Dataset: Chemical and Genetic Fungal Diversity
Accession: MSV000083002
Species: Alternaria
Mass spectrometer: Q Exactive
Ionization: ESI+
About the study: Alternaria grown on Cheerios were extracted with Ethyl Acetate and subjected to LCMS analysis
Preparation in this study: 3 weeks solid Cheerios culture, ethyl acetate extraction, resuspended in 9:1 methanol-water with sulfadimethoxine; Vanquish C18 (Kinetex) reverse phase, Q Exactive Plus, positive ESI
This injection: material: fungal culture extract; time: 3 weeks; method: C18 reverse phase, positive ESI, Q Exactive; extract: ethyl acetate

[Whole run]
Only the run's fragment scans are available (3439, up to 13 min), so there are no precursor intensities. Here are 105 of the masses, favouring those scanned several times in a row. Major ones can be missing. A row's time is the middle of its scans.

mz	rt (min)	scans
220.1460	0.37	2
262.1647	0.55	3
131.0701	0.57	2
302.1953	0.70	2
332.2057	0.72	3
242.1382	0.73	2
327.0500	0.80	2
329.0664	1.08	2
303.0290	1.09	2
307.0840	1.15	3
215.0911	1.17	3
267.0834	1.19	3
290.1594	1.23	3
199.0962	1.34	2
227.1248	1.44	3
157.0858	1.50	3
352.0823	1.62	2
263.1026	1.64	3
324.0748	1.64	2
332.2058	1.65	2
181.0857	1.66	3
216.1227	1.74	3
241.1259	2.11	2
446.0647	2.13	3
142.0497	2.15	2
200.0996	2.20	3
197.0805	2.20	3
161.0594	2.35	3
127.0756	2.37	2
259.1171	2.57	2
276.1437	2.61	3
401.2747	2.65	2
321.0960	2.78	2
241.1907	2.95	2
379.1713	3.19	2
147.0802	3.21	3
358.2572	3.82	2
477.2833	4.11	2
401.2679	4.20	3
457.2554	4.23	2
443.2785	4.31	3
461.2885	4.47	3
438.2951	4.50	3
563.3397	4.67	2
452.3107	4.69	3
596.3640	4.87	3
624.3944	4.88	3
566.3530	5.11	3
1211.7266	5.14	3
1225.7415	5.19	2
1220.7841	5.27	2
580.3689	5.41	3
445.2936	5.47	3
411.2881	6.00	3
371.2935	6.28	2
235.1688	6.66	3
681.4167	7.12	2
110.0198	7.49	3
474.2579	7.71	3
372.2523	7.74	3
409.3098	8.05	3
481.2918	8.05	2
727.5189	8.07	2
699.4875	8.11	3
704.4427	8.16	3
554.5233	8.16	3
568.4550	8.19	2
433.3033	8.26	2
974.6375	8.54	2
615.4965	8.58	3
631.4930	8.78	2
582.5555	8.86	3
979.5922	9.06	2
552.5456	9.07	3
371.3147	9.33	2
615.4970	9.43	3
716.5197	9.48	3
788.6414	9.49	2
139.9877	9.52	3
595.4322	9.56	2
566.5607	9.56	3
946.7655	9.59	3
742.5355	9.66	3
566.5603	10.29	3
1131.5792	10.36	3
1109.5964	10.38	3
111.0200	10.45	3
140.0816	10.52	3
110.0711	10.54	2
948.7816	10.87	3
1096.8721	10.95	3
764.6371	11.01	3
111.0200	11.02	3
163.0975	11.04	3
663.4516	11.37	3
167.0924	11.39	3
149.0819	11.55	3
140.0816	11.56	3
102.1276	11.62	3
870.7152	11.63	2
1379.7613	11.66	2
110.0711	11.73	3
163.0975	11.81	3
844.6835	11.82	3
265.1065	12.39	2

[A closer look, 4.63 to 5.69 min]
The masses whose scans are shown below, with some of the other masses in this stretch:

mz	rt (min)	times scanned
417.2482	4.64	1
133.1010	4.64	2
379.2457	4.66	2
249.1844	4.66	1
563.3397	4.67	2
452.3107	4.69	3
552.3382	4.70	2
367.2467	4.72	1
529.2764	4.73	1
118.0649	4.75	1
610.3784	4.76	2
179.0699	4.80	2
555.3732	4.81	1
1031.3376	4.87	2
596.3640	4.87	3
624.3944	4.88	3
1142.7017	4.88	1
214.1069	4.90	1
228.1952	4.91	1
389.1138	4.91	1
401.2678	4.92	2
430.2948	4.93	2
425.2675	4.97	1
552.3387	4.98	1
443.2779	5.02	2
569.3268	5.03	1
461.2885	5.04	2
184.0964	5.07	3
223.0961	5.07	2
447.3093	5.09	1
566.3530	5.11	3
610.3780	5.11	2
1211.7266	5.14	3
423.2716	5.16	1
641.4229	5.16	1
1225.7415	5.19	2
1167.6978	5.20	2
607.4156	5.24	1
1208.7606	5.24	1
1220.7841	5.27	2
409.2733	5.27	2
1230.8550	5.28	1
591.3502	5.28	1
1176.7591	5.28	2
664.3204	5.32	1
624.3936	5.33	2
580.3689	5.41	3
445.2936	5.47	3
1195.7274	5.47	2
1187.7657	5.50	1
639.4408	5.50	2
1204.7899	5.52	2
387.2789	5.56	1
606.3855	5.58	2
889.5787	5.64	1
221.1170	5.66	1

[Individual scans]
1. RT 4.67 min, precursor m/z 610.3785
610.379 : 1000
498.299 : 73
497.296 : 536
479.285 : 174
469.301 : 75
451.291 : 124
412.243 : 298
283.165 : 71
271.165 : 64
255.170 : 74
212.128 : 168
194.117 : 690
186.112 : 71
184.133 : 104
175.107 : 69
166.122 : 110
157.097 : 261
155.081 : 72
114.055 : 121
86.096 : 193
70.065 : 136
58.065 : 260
C30H52N5O8+; most likely C30H51N5O8 as [M+H]+. No structure assigned. Likely class: Peptidomimetics.
Peak assignments:
  58.065 C3H8N+
  70.065 C4H8N+
  86.096 C5H12N+
  114.055 C5H8NO2+
  155.081 C7H11N2O2+
  157.097 C7H13N2O2+
  166.122 C10H16NO+
  175.107 C7H15N2O3+
  184.133 C10H18NO2+
  186.112 C9H16NO3+
  194.117 C11H16NO2+
  212.128 C11H18NO3+
  255.170 C13H23N2O3+
  271.165 C13H23N2O4+
  283.165 C14H23N2O4+
  412.243 C20H34N3O6+
  451.291 C23H39N4O5+
  469.301 C23H41N4O6+
  479.285 C24H39N4O6+
  497.296 C24H41N4O7+
  610.379 C30H52N5O8+ (precursor)

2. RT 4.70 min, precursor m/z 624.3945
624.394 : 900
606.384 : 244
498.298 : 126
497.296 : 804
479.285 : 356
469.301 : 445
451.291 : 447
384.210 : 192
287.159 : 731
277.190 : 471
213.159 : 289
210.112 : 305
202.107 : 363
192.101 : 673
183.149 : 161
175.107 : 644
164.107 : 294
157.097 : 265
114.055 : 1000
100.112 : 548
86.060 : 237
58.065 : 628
C31H54N5O8+; most likely C31H53N5O8 as [M+H]+. No structure assigned. Likely class: Peptidomimetics.
Possible structures for C31H53N5O8 [M+H]+ (probability):
  CCC(C)C1NC(=O)C2CCCN2C(=O)C(CC(C)(C)O)OC(=O)CCNC(=O)C(C)N(C)C(=O)C(C(C)CC)N(C)C1=O, p=0.43
  something else, p=0.57
Peak assignments:
  58.065 C3H8N+
  86.060 C4H8NO+
  100.112 C6H14N+
  114.055 C5H8NO2+
  157.097 C7H13N2O2+
  164.107 C10H14NO+
  175.107 C7H15N2O3+
  183.149 C10H19N2O+
  192.101 C11H14NO2+
  202.107 C9H16NO4+
  210.112 C11H16NO3+
  213.159 C11H21N2O2+
  277.190 C16H25N2O2+
  287.159 C13H23N2O5+
  451.291 C23H39N4O5+
  469.301 C23H41N4O6+
  479.285 C24H39N4O6+
  497.296 C24H41N4O7+
  606.384 C31H52N5O7+ (H2O lost)
  624.394 C31H54N5O8+ (precursor)

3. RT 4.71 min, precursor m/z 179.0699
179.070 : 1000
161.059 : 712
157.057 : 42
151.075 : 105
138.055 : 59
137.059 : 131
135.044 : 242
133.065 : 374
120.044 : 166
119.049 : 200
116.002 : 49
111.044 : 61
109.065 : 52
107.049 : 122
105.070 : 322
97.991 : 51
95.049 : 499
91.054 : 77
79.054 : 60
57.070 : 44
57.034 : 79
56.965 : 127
Ion formula C10H11O3+; adduct and structure open.
Peak assignments:
  57.034 C3H5O+
  79.054 C6H7+
  91.054 C7H7+ (C3H4O3 lost)
  95.049 C6H7O+ (C4H4O2 lost)
  105.070 C8H9+ (C2H2O3 lost)
  107.049 C7H7O+ (C3H4O2 lost)
  109.065 C7H9O+ (C3H2O2 lost)
  111.044 C6H7O2+ (C4H4O lost)
  119.049 C8H7O+ (C2H4O2 lost)
  133.065 C9H9O+ (CH2O2 lost)
  135.044 C8H7O2+ (C2H4O lost)
  137.059 C8H9O2+ (C2H2O lost)
  151.075 C9H11O2+ (CO lost)
  161.059 C10H9O2+ (H2O lost)
  179.070 C10H11O3+ (precursor)

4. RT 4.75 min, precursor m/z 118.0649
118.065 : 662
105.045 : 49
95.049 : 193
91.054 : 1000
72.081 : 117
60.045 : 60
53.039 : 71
Ion formula C8H8N+; adduct and structure open.
Peak assignments:
  53.039 C4H5+ (C4H3N lost)
  91.054 C7H7+ (HCN lost)
  118.065 C8H8N+ (precursor)

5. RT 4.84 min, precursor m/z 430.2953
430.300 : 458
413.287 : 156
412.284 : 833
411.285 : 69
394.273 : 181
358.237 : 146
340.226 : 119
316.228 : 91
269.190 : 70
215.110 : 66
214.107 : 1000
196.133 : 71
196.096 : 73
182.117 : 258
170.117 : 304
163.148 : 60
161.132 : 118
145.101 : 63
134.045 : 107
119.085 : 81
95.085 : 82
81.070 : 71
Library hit: C12C=CC(C3(C)OC3C)C(C(=O)c3c(O)c(C(C)CC)n(C)c3O)C1C(C)CC(C)C2; C26H39NO4; [M+H]+.
Peak assignments:
  81.070 C6H9+
  95.085 C7H11+
  119.085 C9H11+
  145.101 C11H13+
  161.132 C12H17+
  163.148 C12H19+
  170.117 C9H16NO2+
  182.117 C10H16NO2+
  196.096 C10H14NO3+
  196.133 C11H18NO2+
  214.107 C10H16NO4+
  340.226 C22H30NO2+ (C4H10O2 lost)
  358.237 C22H32NO3+ (C4H8O lost)
  394.273 C26H36NO2+ (2 H2O lost)
  412.284 C26H38NO3+ (H2O lost)

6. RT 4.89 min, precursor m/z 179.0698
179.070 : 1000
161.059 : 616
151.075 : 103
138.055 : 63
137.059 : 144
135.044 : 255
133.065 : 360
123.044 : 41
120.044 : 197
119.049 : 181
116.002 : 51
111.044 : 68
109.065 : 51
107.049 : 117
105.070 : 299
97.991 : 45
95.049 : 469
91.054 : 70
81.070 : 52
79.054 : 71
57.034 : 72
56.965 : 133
C10H11O3+; most likely C10H10O3 as [M+H]+. No structure assigned.
Peak assignments:
  57.034 C3H5O+
  79.054 C6H7+
  81.070 C6H9+ (C4H2O3 lost)
  91.054 C7H7+ (C3H4O3 lost)
  95.049 C6H7O+ (C4H4O2 lost)
  105.070 C8H9+ (C2H2O3 lost)
  107.049 C7H7O+ (C3H4O2 lost)
  109.065 C7H9O+ (C3H2O2 lost)
  111.044 C6H7O2+ (C4H4O lost)
  119.049 C8H7O+ (C2H4O2 lost)
  123.044 C7H7O2+ (C3H4O lost)
  133.065 C9H9O+ (CH2O2 lost)
  135.044 C8H7O2+ (C2H4O lost)
  137.059 C8H9O2+ (C2H2O lost)
  151.075 C9H11O2+ (CO lost)
  161.059 C10H9O2+ (H2O lost)
  179.070 C10H11O3+ (precursor)

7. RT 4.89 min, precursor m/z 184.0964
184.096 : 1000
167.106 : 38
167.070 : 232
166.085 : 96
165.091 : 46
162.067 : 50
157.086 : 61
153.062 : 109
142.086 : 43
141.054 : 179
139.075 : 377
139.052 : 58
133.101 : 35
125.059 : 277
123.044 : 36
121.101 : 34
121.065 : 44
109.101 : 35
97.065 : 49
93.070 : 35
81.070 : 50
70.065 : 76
C9H14NO3+; most likely C9H13NO3 as [M+H]+. No structure assigned.
Possible structures for C9H13NO3 [M+H]+ (probability):
  3-Aipta, CC(=O)C1=C(O)C(C(C)C)NC1=O, p=0.19
  something else, p=0.81
Peak assignments:
  70.065 C4H8N+
  81.070 C6H9+
  93.070 C7H9+ (C2H5NO3 lost)
  97.065 C6H9O+ (C3H5NO2 lost)
  109.101 C8H13+ (CHNO3 lost)
  121.065 C8H9O+ (CH5NO2 lost)
  123.044 C7H7O2+ (C2H7NO lost)
  125.059 C7H9O2+ (C2H5NO lost)
  139.075 C8H11O2+ (CH3NO lost)
  141.054 C7H9O3+ (C2H5N lost)
  142.086 C7H12NO2+ (C2H2O lost)
  157.086 C8H13O3+ (HCN lost)
  166.085 C9H12NO2+ (H2O lost)
  167.070 C9H11O3+ (NH3 lost)
  184.096 C9H14NO3+ (precursor)

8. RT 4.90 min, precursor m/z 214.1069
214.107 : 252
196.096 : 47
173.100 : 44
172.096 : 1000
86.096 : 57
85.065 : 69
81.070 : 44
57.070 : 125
Ion formula C10H16NO4+; adduct and structure open.
Peak assignments:
  57.070 C4H9+
  81.070 C6H9+
  85.065 C5H9O+
  86.096 C5H12N+
  172.096 C8H14NO3+ (C2H2O lost)
  196.096 C10H14NO3+ (H2O lost)
  214.107 C10H16NO4+ (precursor)

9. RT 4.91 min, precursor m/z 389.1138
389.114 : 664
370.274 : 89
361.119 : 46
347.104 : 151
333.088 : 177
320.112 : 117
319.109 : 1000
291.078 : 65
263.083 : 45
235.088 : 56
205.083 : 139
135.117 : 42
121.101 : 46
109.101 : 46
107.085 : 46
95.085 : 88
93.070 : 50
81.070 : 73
C21H22ClO5+; most likely C21H21ClO5 as [M+H]+. No structure assigned.
Peak assignments:
  81.070 C6H9+
  93.070 C7H9+
  95.085 C7H11+
  107.085 C8H11+
  109.101 C8H13+
  121.101 C9H13+
  135.117 C10H15+
  235.088 C14H16ClO+
  263.083 C15H16ClO2+
  291.078 C16H16ClO3+ (C5H6O2 lost)
  319.109 C18H20ClO3+ (C3H2O2 lost)
  333.088 C18H18ClO4+ (C3H4O lost)
  347.104 C19H20ClO4+ (C2H2O lost)
  361.119 C20H22ClO4+ (CO lost)
  389.114 C21H22ClO5+ (precursor)

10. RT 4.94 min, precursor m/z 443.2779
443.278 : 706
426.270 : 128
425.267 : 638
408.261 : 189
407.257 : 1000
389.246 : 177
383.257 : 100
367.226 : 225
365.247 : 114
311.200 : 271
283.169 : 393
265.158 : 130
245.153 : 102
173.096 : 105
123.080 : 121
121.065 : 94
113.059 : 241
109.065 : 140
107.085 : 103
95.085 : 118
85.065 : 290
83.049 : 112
Ion formula C27H39O5+; adduct and structure open.
Peak assignments:
  83.049 C5H7O+
  85.065 C5H9O+
  95.085 C7H11+
  107.085 C8H11+
  109.065 C7H9O+
  113.059 C6H9O2+
  121.065 C8H9O+
  123.080 C8H11O+
  173.096 C12H13O+
  245.153 C16H21O2+
  265.158 C19H21O+
  283.169 C19H23O2+
  311.200 C21H27O2+
  365.247 C25H33O2+ (C2H6O3 lost)
  367.226 C24H31O3+ (C3H8O2 lost)
  383.257 C25H35O3+ (C2H4O2 lost)
  389.246 C27H33O2+ (3 H2O lost)
  407.257 C27H35O3+ (2 H2O lost)
  425.267 C27H37O4+ (H2O lost)
  443.278 C27H39O5+ (precursor)

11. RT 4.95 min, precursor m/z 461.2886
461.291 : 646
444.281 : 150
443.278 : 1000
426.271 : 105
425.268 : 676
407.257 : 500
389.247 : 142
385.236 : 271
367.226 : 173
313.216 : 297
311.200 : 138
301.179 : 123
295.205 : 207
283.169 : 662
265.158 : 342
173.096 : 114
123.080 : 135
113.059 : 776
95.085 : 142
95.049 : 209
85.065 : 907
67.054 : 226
Ion formula C27H41O6+; adduct and structure open.
Peak assignments:
  67.054 C5H7+
  85.065 C5H9O+
  95.049 C6H7O+
  95.085 C7H11+
  113.059 C6H9O2+
  123.080 C8H11O+
  173.096 C12H13O+
  283.169 C19H23O2+
  295.205 C21H27O+
  301.179 C19H25O3+
  311.200 C21H27O2+
  313.216 C21H29O2+
  367.226 C24H31O3+
  385.236 C24H33O4+ (C3H8O2 lost)
  389.247 C27H33O2+
  407.257 C27H35O3+ (3 H2O lost)
  425.268 C27H37O4+ (2 H2O lost)
  443.278 C27H39O5+ (H2O lost)
  461.291 C27H41O6+ (precursor)

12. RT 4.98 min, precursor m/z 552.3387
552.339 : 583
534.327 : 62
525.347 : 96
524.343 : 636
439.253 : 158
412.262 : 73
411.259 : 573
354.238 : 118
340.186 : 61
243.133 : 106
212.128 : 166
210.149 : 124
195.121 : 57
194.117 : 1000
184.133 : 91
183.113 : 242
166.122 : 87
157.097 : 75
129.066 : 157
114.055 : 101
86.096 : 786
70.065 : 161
C27H46N5O7+; most likely C27H45N5O7 as [M+H]+. No structure assigned. Likely class: Peptidomimetics.
Peak assignments:
  70.065 C4H8N+
  86.096 C5H12N+
  114.055 C5H8NO2+
  129.066 C5H9N2O2+
  157.097 C7H13N2O2+
  166.122 C10H16NO+
  183.113 C9H15N2O2+
  184.133 C10H18NO2+
  194.117 C11H16NO2+
  210.149 C12H20NO2+
  212.128 C11H18NO3+
  243.133 C11H19N2O4+
  340.186 C16H26N3O5+
  354.238 C18H32N3O4+
  411.259 C20H35N4O5+
  439.253 C21H35N4O6+
  524.343 C26H46N5O6+ (CO lost)
  534.327 C27H44N5O6+ (H2O lost)
  552.339 C27H46N5O7+ (precursor)

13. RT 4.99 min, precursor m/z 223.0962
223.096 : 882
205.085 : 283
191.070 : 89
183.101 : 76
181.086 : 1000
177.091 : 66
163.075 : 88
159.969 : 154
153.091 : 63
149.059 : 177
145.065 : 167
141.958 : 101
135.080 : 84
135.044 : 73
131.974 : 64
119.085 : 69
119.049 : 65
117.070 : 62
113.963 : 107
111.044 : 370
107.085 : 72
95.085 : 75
Ion formula C12H15O4+; adduct and structure open.
Peak assignments:
  95.085 C7H11+
  107.085 C8H11+
  111.044 C6H7O2+
  117.070 C9H9+
  119.049 C8H7O+
  119.085 C9H11+
  135.044 C8H7O2+ (C4H8O2 lost)
  135.080 C9H11O+ (C3H4O3 lost)
  145.065 C10H9O+ (C2H6O3 lost)
  149.059 C9H9O2+ (C3H6O2 lost)
  153.091 C9H13O2+ (C3H2O2 lost)
  163.075 C10H11O2+ (C2H4O2 lost)
  177.091 C11H13O2+ (CH2O2 lost)
  181.086 C10H13O3+ (C2H2O lost)
  191.070 C11H11O3+ (CH4O lost)
  205.085 C12H13O3+ (H2O lost)
  223.096 C12H15O4+ (precursor)

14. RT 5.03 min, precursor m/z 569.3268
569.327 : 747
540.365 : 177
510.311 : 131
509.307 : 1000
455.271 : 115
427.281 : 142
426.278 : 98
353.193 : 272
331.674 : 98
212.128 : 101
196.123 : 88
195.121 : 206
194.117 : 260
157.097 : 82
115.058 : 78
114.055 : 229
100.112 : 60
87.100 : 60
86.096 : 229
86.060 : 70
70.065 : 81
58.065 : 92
Losses from the precursor: C2H4O2 to 509.307. Fragments with one fitting formula: 157.097 C7H13N2O2+, 114.055 C5H8NO2+, 100.112 C6H14N+, 86.096 C5H12N+, 86.060 C4H8NO+, 70.065 C4H8N+, 58.065 C3H8N+. Commonly read as 86.096 (leucine or isoleucine immonium), though other structures fit.

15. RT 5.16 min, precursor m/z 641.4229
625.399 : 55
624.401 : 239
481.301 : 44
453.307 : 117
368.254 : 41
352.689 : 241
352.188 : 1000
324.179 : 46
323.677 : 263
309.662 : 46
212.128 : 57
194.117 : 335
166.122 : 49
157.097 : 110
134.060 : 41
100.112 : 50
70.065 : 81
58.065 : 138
Ion formula probably C31H57N6O8+. Another ion of the same compound would help confirm this.
Peak assignments:
  58.065 C3H8N+
  70.065 C4H8N+
  100.112 C6H14N+
  134.060 C8H8NO+
  157.097 C7H13N2O2+
  166.122 C10H16NO+
  194.117 C11H16NO2+
  212.128 C11H18NO3+
  368.254 C19H34N3O4+
  453.307 C23H41N4O5+
  481.301 C24H41N4O6+

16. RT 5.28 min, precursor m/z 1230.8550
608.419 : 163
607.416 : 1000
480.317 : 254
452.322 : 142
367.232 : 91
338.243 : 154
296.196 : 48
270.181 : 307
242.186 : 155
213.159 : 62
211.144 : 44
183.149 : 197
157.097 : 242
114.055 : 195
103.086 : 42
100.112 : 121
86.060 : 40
C62H112N13O12+; most likely C31H54N6O6 as [2M+NH4]+. No structure assigned. Another ion of the same compound would help confirm this.
Peak assignments:
  86.060 C4H8NO+
  100.112 C6H14N+
  103.086 C4H11N2O+
  114.055 C5H8NO2+
  157.097 C7H13N2O2+
  183.149 C10H19N2O+
  211.144 C11H19N2O2+
  213.159 C11H21N2O2+
  242.186 C12H24N3O2+
  270.181 C13H24N3O3+
  296.196 C15H26N3O3+
  338.243 C18H32N3O3+

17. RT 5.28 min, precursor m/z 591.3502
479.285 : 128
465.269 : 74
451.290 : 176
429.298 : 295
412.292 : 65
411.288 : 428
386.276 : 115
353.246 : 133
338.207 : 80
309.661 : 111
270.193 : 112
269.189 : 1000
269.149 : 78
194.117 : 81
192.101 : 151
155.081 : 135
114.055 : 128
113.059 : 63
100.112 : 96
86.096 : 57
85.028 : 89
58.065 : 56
C33H51O9+; most likely C33H50O9 as [M+H]+. No structure assigned. Likely class: Steroids and steroid derivatives. A better scan would help confirm this.
Peak assignments:
  85.028 C4H5O2+
  113.059 C6H9O2+
  269.189 C19H25O+
  353.246 C24H33O2+
  411.288 C27H39O3+
  429.298 C27H41O4+
  451.290 C22H43O9+

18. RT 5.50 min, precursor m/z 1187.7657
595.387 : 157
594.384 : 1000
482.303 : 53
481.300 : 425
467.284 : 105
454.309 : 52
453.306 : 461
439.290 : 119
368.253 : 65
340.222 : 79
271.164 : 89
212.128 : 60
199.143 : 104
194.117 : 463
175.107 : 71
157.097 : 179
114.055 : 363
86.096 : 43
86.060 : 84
Ion formula probably C60H103N10O14+. Likely class: Peptidomimetics.
Peak assignments:
  86.060 C4H8NO+
  86.096 C5H12N+
  114.055 C5H8NO2+
  157.097 C7H13N2O2+
  175.107 C7H15N2O3+
  194.117 C11H16NO2+
  199.143 C10H19N2O2+
  212.128 C11H18NO3+
  271.164 C13H23N2O4+
  340.222 C17H30N3O4+
  368.253 C19H34N3O4+

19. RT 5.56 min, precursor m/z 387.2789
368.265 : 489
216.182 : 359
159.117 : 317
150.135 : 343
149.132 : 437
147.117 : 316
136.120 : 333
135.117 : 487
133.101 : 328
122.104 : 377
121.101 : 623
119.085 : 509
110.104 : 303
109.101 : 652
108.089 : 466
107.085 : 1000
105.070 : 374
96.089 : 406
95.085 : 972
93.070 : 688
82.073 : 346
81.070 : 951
Fragments with one fitting formula: 159.117 C12H15+, 149.132 C11H17+, 147.117 C11H15+, 135.117 C10H15+, 133.101 C10H13+, 121.101 C9H13+, 119.085 C9H11+, 109.101 C8H13+, 107.085 C8H11+, 105.070 C8H9+, 95.085 C7H11+, 93.070 C7H9+, 81.070 C6H9+. Formula candidates: C27H35N2+, score 0.21.

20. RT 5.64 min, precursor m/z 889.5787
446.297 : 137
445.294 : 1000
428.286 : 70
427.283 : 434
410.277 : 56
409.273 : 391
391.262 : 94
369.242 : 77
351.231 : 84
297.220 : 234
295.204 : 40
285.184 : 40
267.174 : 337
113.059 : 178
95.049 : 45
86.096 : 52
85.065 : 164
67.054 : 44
Ion formula probably C54H81O10+. Another ion of the same compound would help confirm this.
Peak assignments:
  67.054 C5H7+
  85.065 C5H9O+
  95.049 C6H7O+
  113.059 C6H9O2+
  267.174 C19H23O+
  285.184 C19H25O2+
  295.204 C21H27O+
  297.220 C21H29O+
  351.231 C24H31O2+
  369.242 C24H33O3+
  391.262 C27H35O2+
  409.273 C27H37O3+
  427.283 C27H39O4+
  445.294 C27H41O5+

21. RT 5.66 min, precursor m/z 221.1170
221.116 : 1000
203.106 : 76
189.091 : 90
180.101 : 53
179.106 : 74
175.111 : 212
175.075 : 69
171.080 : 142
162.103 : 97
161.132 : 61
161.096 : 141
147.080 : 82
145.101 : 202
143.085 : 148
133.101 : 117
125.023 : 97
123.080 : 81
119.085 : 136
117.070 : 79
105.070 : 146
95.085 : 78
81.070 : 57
C13H17O3+; most likely C13H16O3 as [M+H]+. No structure assigned.
Peak assignments:
  81.070 C6H9+
  95.085 C7H11+
  105.070 C8H9+
  117.070 C9H9+
  119.085 C9H11+
  123.080 C8H11O+ (C5H6O2 lost)
  125.023 C6H5O3+ (C7H12 lost)
  133.101 C10H13+ (C3H4O3 lost)
  143.085 C11H11+ (C2H6O3 lost)
  145.101 C11H13+ (C2H4O3 lost)
  147.080 C10H11O+ (C3H6O2 lost)
  161.096 C11H13O+ (C2H4O2 lost)
  162.103 C11H14O+•
  171.080 C12H11O+
  175.075 C11H11O2+ (C2H6O lost)
  175.111 C12H15O+ (CH2O2 lost)
  179.106 C11H15O2+ (C2H2O lost)
  189.091 C12H13O2+ (CH4O lost)
  203.106 C13H15O2+ (H2O lost)
  221.116 C13H17O3+ (precursor)

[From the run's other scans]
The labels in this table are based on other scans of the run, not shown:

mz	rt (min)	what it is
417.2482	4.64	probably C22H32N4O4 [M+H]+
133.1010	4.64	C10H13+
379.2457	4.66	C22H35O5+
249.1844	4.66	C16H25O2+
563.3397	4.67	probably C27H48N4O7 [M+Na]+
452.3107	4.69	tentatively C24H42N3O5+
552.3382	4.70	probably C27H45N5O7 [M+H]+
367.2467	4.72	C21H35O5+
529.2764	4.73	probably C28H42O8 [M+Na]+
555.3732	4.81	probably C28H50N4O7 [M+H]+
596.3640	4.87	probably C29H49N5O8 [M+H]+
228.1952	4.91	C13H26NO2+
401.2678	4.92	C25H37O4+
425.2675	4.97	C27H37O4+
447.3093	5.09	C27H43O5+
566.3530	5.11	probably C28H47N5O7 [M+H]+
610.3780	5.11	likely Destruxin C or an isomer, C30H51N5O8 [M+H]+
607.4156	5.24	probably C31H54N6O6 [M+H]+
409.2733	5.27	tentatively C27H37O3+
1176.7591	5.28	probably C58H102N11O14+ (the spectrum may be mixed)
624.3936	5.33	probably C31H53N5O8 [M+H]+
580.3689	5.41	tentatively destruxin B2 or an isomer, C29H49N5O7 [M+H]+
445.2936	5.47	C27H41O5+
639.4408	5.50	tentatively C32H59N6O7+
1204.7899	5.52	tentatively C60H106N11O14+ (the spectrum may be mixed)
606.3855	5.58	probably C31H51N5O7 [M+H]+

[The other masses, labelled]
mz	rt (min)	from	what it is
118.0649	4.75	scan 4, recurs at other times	C8H8N+ (perhaps background, or a peak's tail)
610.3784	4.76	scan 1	probably C30H51N5O8 [M+H]+
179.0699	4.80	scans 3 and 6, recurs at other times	probably C10H10O3 [M+H]+ (perhaps background, or a peak's tail)
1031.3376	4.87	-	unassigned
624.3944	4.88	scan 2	probably C31H53N5O8 [M+H]+
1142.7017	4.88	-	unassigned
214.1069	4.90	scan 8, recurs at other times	C10H16NO4+ (perhaps background, or a peak's tail)
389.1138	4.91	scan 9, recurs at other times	probably C21H21ClO5 [M+H]+ (perhaps background, or a peak's tail)
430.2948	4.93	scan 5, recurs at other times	putatively CCC(C)c1c(O)c(C(=O)C2C3C(C)CC(C)CC3C=CC2C2(C)OC2C)c(O)n1C, C26H39NO4 [M+H]+ (perhaps background, or a peak's tail)
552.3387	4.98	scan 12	probably C27H45N5O7 [M+H]+
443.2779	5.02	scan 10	C27H39O5+
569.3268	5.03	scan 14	unassigned
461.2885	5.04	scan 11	C27H41O6+
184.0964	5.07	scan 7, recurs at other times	probably C9H13NO3 [M+H]+ (perhaps background, or a peak's tail)
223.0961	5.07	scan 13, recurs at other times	C12H15O4+ (perhaps background, or a peak's tail)
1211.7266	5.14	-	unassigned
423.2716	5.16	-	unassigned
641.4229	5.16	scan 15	tentatively C31H57N6O8+
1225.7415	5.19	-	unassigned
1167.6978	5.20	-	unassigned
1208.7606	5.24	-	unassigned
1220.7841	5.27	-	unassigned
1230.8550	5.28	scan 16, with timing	probably [2M+NH4]+ of the molecule that gives 607.4156 (C31H54N6O6)
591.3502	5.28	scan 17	probably C33H50O9 [M+H]+
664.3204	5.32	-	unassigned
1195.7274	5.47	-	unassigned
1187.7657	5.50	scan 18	tentatively C60H103N10O14+
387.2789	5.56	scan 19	unassigned
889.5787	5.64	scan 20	tentatively C54H81O10+
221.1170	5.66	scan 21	probably C13H16O3 [M+H]+

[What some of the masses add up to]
- At 5.24 min, 2 masses probably come from one molecule, C31H54N6O6: 607.4156 [M+H]+ and 1230.8550 [2M+NH4]+.